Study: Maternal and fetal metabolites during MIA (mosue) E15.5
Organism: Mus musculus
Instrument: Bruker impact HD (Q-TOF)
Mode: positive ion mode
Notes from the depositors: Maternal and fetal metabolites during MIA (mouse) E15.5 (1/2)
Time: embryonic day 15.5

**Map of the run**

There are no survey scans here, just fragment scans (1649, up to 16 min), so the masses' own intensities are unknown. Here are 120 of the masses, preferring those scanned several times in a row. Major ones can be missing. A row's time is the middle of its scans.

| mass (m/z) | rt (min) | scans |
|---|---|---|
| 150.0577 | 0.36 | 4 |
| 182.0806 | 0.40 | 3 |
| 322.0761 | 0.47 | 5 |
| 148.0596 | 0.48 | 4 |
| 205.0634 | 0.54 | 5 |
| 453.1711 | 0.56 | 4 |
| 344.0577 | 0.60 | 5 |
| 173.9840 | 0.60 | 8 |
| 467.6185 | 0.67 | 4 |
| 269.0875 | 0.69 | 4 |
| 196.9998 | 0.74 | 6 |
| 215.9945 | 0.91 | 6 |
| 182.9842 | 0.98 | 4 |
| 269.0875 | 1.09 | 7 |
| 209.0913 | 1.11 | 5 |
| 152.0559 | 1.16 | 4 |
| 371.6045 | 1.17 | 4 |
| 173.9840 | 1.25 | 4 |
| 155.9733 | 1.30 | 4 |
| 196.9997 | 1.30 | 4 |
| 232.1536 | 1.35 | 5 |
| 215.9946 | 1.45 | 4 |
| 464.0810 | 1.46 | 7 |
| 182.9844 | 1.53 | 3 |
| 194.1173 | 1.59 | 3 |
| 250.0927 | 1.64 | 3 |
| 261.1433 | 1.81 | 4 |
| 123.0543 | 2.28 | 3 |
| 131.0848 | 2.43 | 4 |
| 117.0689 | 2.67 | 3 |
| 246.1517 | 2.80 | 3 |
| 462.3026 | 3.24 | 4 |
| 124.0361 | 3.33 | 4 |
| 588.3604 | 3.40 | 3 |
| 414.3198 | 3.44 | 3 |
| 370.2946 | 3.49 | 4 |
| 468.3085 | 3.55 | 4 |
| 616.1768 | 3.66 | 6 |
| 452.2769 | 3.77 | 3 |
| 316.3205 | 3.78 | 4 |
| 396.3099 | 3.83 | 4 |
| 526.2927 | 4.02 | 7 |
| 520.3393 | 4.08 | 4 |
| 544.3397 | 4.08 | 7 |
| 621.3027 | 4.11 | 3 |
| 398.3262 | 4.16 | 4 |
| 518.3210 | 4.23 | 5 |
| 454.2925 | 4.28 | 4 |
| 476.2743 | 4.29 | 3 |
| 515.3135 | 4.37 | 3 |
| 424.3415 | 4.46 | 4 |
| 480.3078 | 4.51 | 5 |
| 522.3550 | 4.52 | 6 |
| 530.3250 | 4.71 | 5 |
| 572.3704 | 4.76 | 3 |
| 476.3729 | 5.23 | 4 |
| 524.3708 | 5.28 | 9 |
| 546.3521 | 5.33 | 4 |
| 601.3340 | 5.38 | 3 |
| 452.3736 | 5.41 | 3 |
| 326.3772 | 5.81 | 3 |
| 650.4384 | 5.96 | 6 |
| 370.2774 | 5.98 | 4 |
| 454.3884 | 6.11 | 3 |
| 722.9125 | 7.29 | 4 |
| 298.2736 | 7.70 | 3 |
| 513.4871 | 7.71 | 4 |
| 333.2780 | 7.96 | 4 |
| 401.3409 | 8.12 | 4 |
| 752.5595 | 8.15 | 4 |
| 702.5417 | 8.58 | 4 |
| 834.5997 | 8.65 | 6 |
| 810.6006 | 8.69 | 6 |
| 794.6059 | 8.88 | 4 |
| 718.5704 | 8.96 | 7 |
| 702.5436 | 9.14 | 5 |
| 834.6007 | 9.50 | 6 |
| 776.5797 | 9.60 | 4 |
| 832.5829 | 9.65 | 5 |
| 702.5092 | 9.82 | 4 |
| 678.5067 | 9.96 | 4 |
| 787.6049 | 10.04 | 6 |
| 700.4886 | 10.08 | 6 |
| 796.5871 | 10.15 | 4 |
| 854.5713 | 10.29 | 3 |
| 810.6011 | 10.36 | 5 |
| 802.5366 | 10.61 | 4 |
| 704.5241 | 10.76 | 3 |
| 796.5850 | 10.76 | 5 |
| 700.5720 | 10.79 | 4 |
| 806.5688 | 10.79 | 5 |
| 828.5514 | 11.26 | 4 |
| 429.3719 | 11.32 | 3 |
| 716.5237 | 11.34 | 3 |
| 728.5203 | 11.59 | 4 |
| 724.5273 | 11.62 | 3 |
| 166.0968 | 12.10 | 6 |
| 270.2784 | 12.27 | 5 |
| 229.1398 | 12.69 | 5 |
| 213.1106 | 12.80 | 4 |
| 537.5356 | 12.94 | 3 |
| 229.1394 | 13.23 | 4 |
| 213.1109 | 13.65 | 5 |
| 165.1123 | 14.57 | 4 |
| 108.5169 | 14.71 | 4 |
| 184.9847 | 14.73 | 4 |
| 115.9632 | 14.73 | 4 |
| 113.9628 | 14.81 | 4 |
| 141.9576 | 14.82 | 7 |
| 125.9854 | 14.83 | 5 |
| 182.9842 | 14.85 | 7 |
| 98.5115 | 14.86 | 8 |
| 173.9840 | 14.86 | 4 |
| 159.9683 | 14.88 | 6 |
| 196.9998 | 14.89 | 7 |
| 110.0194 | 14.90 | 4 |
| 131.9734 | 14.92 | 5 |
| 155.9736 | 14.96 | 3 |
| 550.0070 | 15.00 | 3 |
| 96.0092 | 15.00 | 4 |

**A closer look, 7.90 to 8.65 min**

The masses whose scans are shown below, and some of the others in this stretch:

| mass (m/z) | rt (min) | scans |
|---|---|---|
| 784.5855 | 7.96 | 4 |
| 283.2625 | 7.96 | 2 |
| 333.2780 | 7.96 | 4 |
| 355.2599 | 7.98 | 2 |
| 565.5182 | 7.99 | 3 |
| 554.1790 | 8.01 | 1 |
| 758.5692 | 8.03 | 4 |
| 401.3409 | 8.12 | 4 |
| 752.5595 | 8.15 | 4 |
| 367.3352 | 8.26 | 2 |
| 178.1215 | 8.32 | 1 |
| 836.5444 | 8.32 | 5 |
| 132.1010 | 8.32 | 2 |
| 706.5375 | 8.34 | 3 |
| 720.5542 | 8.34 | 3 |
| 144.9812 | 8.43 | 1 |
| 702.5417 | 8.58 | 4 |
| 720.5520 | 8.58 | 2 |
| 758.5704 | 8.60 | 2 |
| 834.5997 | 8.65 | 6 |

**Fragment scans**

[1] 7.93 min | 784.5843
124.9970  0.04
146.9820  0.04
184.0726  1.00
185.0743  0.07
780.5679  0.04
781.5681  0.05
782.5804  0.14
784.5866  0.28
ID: Likely formula C44H82NO8P ([M+H]+, ion C44H83NO8P+). Estimated probability 0.98. Class: Glycerophospholipids.
Assigned peaks:
784.5866 precursor
184.0726 C5H15NO4P+

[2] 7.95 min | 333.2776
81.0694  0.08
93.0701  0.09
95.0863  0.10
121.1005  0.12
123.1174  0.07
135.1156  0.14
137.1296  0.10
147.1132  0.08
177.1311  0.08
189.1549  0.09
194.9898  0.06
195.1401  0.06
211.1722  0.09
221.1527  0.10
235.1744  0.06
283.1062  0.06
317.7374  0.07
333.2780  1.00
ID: Tentatively the lipid FA 22:4 (C22H36O2, [M+H]+).

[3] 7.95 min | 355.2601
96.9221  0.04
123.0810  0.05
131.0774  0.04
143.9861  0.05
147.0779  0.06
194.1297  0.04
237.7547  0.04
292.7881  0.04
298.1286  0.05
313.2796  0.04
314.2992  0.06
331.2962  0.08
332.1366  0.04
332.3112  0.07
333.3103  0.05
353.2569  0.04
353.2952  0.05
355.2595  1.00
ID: Comes out with scan 2, and the two masses fit one molecule, C22H36O2, as [M+H]+ there and [M+Na]+ here. The ion is then C22H36NaO2+.

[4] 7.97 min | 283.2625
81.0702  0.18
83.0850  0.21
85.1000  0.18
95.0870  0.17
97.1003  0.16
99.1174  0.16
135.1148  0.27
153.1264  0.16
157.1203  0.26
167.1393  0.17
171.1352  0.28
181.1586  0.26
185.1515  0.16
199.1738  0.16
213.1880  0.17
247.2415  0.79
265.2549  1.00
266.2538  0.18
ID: The ion is C18H35O2+.

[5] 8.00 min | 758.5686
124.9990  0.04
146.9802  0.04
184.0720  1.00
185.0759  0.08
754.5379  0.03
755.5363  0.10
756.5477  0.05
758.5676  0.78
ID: Tentatively the lipid PC 34:2 (C42H80NO8P, [M+H]+). Estimated probability 0.53.
Assigned peaks:
758.5676 precursor
184.0720 C5H15NO4P+
124.9990 C2H6O4P+

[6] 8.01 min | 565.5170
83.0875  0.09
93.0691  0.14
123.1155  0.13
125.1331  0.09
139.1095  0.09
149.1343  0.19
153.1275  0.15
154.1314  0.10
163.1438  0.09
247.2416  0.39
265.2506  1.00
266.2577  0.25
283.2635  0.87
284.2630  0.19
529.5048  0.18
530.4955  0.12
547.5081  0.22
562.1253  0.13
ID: The ion is C36H69O4+. Estimated probability 1.00.
Assigned peaks:
547.5081 C36H67O3+ (loss of H2O)
283.2635 C18H35O2+
265.2506 C18H33O+
247.2416 C18H31+
153.1275 C10H17O+
123.1155 C9H15+
93.0691 C7H9+

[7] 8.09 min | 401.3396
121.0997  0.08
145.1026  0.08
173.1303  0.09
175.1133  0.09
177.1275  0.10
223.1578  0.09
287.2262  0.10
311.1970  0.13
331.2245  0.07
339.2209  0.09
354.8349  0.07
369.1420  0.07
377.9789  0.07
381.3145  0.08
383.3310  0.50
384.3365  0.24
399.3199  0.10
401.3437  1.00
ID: Ranked ion formulas (unconfirmed): C27H45O2+ 0.89. Under C27H45O2+: assigned product ions: 383.3310 C27H43O+, 177.1275 C12H17O+, 121.0997 C9H13+. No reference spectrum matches.

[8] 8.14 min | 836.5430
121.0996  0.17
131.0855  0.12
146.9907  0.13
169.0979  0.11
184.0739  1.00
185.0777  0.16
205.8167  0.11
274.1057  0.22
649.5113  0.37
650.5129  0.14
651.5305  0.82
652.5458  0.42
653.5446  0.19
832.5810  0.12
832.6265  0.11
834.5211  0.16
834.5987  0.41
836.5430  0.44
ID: [M+H]+ of PS 40:6, C46H78NO10P (rule-based lipid annotation).
Assigned peaks:
836.5430 precursor
653.5446 C43H73O4+ (loss of C3H6NO6P)
652.5458 C39H74NO6+ (loss of C7H5O4P)
274.1057 C15H16NO4+
169.0979 C6H18O3P+
146.9907 C4H3O6+
131.0855 C10H11+
121.0996 C9H13+

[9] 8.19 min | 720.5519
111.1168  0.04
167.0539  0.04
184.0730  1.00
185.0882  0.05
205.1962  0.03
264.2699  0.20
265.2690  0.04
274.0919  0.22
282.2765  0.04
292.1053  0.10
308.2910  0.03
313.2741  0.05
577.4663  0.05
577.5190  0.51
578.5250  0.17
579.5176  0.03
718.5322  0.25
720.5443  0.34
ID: Level 3: PC 31:0 | C39H78NO8P | [M+H]+.
Assigned peaks:
720.5443 precursor
577.5190 C37H69O4+
282.2765 C18H36NO+
184.0730 C5H15NO4P+
111.1168 C8H15+

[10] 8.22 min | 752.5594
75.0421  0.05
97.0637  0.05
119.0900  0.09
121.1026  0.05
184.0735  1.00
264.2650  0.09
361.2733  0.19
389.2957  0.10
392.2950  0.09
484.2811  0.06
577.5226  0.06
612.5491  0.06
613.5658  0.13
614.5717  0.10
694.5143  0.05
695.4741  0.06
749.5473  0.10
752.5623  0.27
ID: Best ion formula, uncertain: C43H79NO7P+. Estimated probability 0.74. Class: Glycerophospholipids.
Assigned peaks:
752.5623 precursor
694.5143 C40H73NO6P+ (loss of C3H6O)
484.2811 C25H43NO6P+
392.2950 C27H38NO+
361.2733 C23H37O3+
184.0735 C5H15NO4P+
97.0637 C6H9O+

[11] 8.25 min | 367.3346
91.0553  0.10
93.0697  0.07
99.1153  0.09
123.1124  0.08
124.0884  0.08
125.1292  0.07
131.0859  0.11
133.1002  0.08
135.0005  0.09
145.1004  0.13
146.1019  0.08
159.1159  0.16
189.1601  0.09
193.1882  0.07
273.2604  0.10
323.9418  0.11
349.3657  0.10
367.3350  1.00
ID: Best ion formula, uncertain: C27H43+. This scan alone may not settle the call.

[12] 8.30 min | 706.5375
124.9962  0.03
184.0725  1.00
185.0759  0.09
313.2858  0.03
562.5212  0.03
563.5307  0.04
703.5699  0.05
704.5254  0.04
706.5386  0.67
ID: Fragments are those of a phosphatidylcholine. Mass fits PC 30:0, C38H76NO8P, as [M+H]+.
Assigned peaks:
706.5386 precursor
184.0725 C5H15NO4P+

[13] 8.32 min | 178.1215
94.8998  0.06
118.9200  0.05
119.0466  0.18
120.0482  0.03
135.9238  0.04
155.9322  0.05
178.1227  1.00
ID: Best ion formula, uncertain: C11H16NO+. This scan alone may not settle the call.

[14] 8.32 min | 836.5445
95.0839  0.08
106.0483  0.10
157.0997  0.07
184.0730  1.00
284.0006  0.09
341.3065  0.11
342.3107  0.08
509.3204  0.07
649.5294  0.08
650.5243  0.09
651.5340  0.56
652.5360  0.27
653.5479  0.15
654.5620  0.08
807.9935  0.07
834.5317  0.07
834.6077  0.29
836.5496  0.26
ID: Fragments are those of a phosphatidylserine. Mass fits PS 40:6, C46H78NO10P, as [M+H]+.
Assigned peaks:
653.5479 C43H73O4+ (loss of C3H6NO6P)
650.5243 C39H73NO4P+ (loss of C7H6O6)
649.5294 C40H74O4P+ (loss of C6H5NO6)
341.3065 C24H39N+•
157.0997 C12H13+
106.0483 C3H8NO3+

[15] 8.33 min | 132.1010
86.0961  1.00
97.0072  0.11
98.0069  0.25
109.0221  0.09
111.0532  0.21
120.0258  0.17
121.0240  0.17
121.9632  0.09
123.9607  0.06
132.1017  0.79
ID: Likely formula C6H13NO2 ([M+H]+, ion C6H14NO2+). Estimated probability 0.70. Class: Carboxylic acids and derivatives.
Assigned peaks:
132.1017 precursor
86.0961 C5H12N+ (loss of CH2O2)
Chance of each structure for C6H13NO2 [M+H]+:
Leucine, CC(C)CC(N)C(=O)O: 0.33
Isoleucine, CCC(C)C(N)C(=O)O: 0.04
other: 0.63

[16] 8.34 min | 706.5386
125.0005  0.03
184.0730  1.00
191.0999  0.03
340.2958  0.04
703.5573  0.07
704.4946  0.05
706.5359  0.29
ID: Lipid: PC 30:0 (C38H76NO8P, [M+H]+).
Assigned peaks:
706.5359 precursor
184.0730 C5H15NO4P+

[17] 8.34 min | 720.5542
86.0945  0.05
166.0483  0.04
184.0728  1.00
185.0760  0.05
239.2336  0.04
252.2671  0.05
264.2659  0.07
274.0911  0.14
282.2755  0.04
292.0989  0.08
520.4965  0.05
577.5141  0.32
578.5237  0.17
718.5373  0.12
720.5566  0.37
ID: Level 3: PC 31:0 | C39H78NO8P | [M+H]+.
Assigned peaks:
720.5566 precursor
578.5237 C33H73NO4P+ (loss of C6H6O4)
577.5141 C37H69O4+
264.2659 C18H34N+
252.2671 C17H34N+
184.0728 C5H15NO4P+
166.0483 C8H8NO3+

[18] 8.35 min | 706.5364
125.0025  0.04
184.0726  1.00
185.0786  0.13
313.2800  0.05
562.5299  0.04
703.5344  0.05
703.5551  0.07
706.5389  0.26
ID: [M+H]+ of PC 30:0, C38H76NO8P (rule-based lipid annotation). Sum composition; the individual chains are not resolved.
Assigned peaks:
706.5389 precursor
184.0726 C5H15NO4P+

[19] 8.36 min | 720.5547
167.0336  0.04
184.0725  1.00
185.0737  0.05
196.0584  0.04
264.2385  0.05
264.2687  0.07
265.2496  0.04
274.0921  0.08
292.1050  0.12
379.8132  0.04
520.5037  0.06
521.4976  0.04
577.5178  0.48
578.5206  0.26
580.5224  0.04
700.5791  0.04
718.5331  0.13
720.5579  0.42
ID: Lipid: PC 31:0 (C39H78NO8P, [M+H]+).
Assigned peaks:
720.5579 precursor
578.5206 C33H73NO4P+ (loss of C6H6O4)
577.5178 C37H69O4+
520.5037 C34H66NO2+
265.2496 C18H33O+
264.2687 C18H34N+
184.0725 C5H15NO4P+
167.0336 C8H7O4+

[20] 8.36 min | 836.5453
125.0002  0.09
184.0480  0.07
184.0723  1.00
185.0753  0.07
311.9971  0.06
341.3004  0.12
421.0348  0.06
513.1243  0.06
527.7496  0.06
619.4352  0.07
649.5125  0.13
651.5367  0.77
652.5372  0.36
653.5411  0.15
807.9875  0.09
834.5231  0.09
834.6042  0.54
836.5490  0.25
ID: Lipid: PS 40:6 (C46H78NO10P, [M+H]+). Sum composition; the individual chains are not resolved.

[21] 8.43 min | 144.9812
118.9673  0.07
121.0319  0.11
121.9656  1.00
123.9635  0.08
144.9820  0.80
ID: Likely formula C2H6ClO3P ([M+H]+, ion C2H7ClO3P+). Much of the strong signal is not assigned to this ion.

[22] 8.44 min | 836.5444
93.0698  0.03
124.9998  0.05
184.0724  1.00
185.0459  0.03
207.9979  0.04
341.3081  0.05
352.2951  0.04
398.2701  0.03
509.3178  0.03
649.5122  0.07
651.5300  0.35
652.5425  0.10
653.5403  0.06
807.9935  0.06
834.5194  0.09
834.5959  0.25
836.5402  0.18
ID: [M+H]+ of PS 40:6, C46H78NO10P (rule-based lipid annotation).
Assigned peaks:
836.5402 precursor
652.5425 C39H75NO4P+ (loss of C7H4O6)

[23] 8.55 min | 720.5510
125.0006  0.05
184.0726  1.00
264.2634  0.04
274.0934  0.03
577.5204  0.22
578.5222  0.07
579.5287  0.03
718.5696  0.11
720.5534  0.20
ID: Fragments are those of a phosphatidylcholine. Mass fits PC 31:0, C39H78NO8P, as [M+H]+. Sum composition; the individual chains are not resolved.
Assigned peaks:
720.5534 precursor
184.0726 C5H15NO4P+

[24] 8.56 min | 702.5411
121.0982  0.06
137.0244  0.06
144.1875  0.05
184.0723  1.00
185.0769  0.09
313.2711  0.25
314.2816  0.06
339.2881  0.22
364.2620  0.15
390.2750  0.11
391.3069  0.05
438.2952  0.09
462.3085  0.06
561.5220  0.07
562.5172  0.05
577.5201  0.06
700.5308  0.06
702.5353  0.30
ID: Best ion formula, uncertain: C39H77NO7P+. Estimated probability 0.74. Class: Glycerophospholipids.
Assigned peaks:
562.5172 C36H68NO3+ (loss of C3H9O4P)
561.5220 C37H69O3+ (loss of C2H8NO4P)
438.2952 C21H45NO6P+
390.2750 C20H41NO4P+
364.2620 C25H34NO+
339.2881 C21H39O3+
314.2816 C22H36N+
313.2711 C19H37O3+
184.0723 C5H15NO4P+

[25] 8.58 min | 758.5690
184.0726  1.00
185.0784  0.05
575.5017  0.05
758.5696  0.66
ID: Fragments are those of a phosphatidylcholine. Mass fits PC 34:2, C42H80NO8P, as [M+H]+.
Assigned peaks:
758.5696 precursor
575.5017 C37H67O4+ (loss of C5H14NO4P)
184.0726 C5H15NO4P+

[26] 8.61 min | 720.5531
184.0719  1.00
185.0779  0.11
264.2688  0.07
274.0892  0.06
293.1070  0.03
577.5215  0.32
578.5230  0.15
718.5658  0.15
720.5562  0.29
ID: Lipid: PC 31:0 (C39H78NO8P, [M+H]+).
Assigned peaks:
720.5562 precursor
264.2688 C18H34N+
184.0719 C5H15NO4P+

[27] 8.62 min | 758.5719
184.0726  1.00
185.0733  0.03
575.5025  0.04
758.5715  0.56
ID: Lipid: PC 34:2 (C42H80NO8P, [M+H]+).
Assigned peaks:
758.5715 precursor
184.0726 C5H15NO4P+

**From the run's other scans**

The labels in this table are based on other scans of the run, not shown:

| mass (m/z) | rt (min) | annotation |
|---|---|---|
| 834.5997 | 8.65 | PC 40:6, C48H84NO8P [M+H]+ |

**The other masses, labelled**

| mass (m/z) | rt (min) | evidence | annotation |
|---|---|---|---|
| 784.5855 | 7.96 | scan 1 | probably C44H82NO8P [M+H]+ |
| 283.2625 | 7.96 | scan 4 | probably C18H35O2+ |
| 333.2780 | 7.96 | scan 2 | tentatively FA 22:4, C22H36O2 [M+H]+ |
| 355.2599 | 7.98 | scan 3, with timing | probably [M+Na]+ of the molecule that gives 333.2780 (tentatively FA 22:4) |
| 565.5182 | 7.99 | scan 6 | C36H69O4+ |
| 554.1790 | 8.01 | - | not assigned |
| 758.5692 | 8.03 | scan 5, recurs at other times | tentatively PC 34:2, C42H80NO8P [M+H]+ (perhaps background, or a peak's tail) |
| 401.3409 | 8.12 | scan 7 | not assigned |
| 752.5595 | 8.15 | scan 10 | tentatively C43H79NO7P+ |
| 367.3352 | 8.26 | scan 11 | tentatively C27H43+ |
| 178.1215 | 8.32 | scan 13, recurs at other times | tentatively C11H16NO+ (perhaps background, or a peak's tail) |
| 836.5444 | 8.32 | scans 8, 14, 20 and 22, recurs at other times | PS 40:6, C46H78NO10P [M+H]+ (perhaps background, or a peak's tail) |
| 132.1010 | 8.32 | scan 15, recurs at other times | probably C6H13NO2 [M+H]+ (perhaps background, or a peak's tail) |
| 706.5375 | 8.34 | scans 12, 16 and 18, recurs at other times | PC 30:0, C38H76NO8P [M+H]+ (perhaps background, or a peak's tail) |
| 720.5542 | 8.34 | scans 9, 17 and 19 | PC 31:0, C39H78NO8P [M+H]+ |
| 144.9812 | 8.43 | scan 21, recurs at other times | probably C2H6ClO3P [M+H]+ (the spectrum may be mixed) (perhaps background, or a peak's tail) |
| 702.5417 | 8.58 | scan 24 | tentatively C39H77NO7P+ |
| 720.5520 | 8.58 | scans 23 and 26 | PC 31:0, C39H78NO8P [M+H]+ |
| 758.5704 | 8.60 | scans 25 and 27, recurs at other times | PC 34:2, C42H80NO8P [M+H]+ (perhaps background, or a peak's tail) |

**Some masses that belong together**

- At 7.96 min, 2 masses probably come from one molecule, tentatively FA 22:4 (C22H36O2): 333.2780 [M+H]+ and 355.2599 [M+Na]+.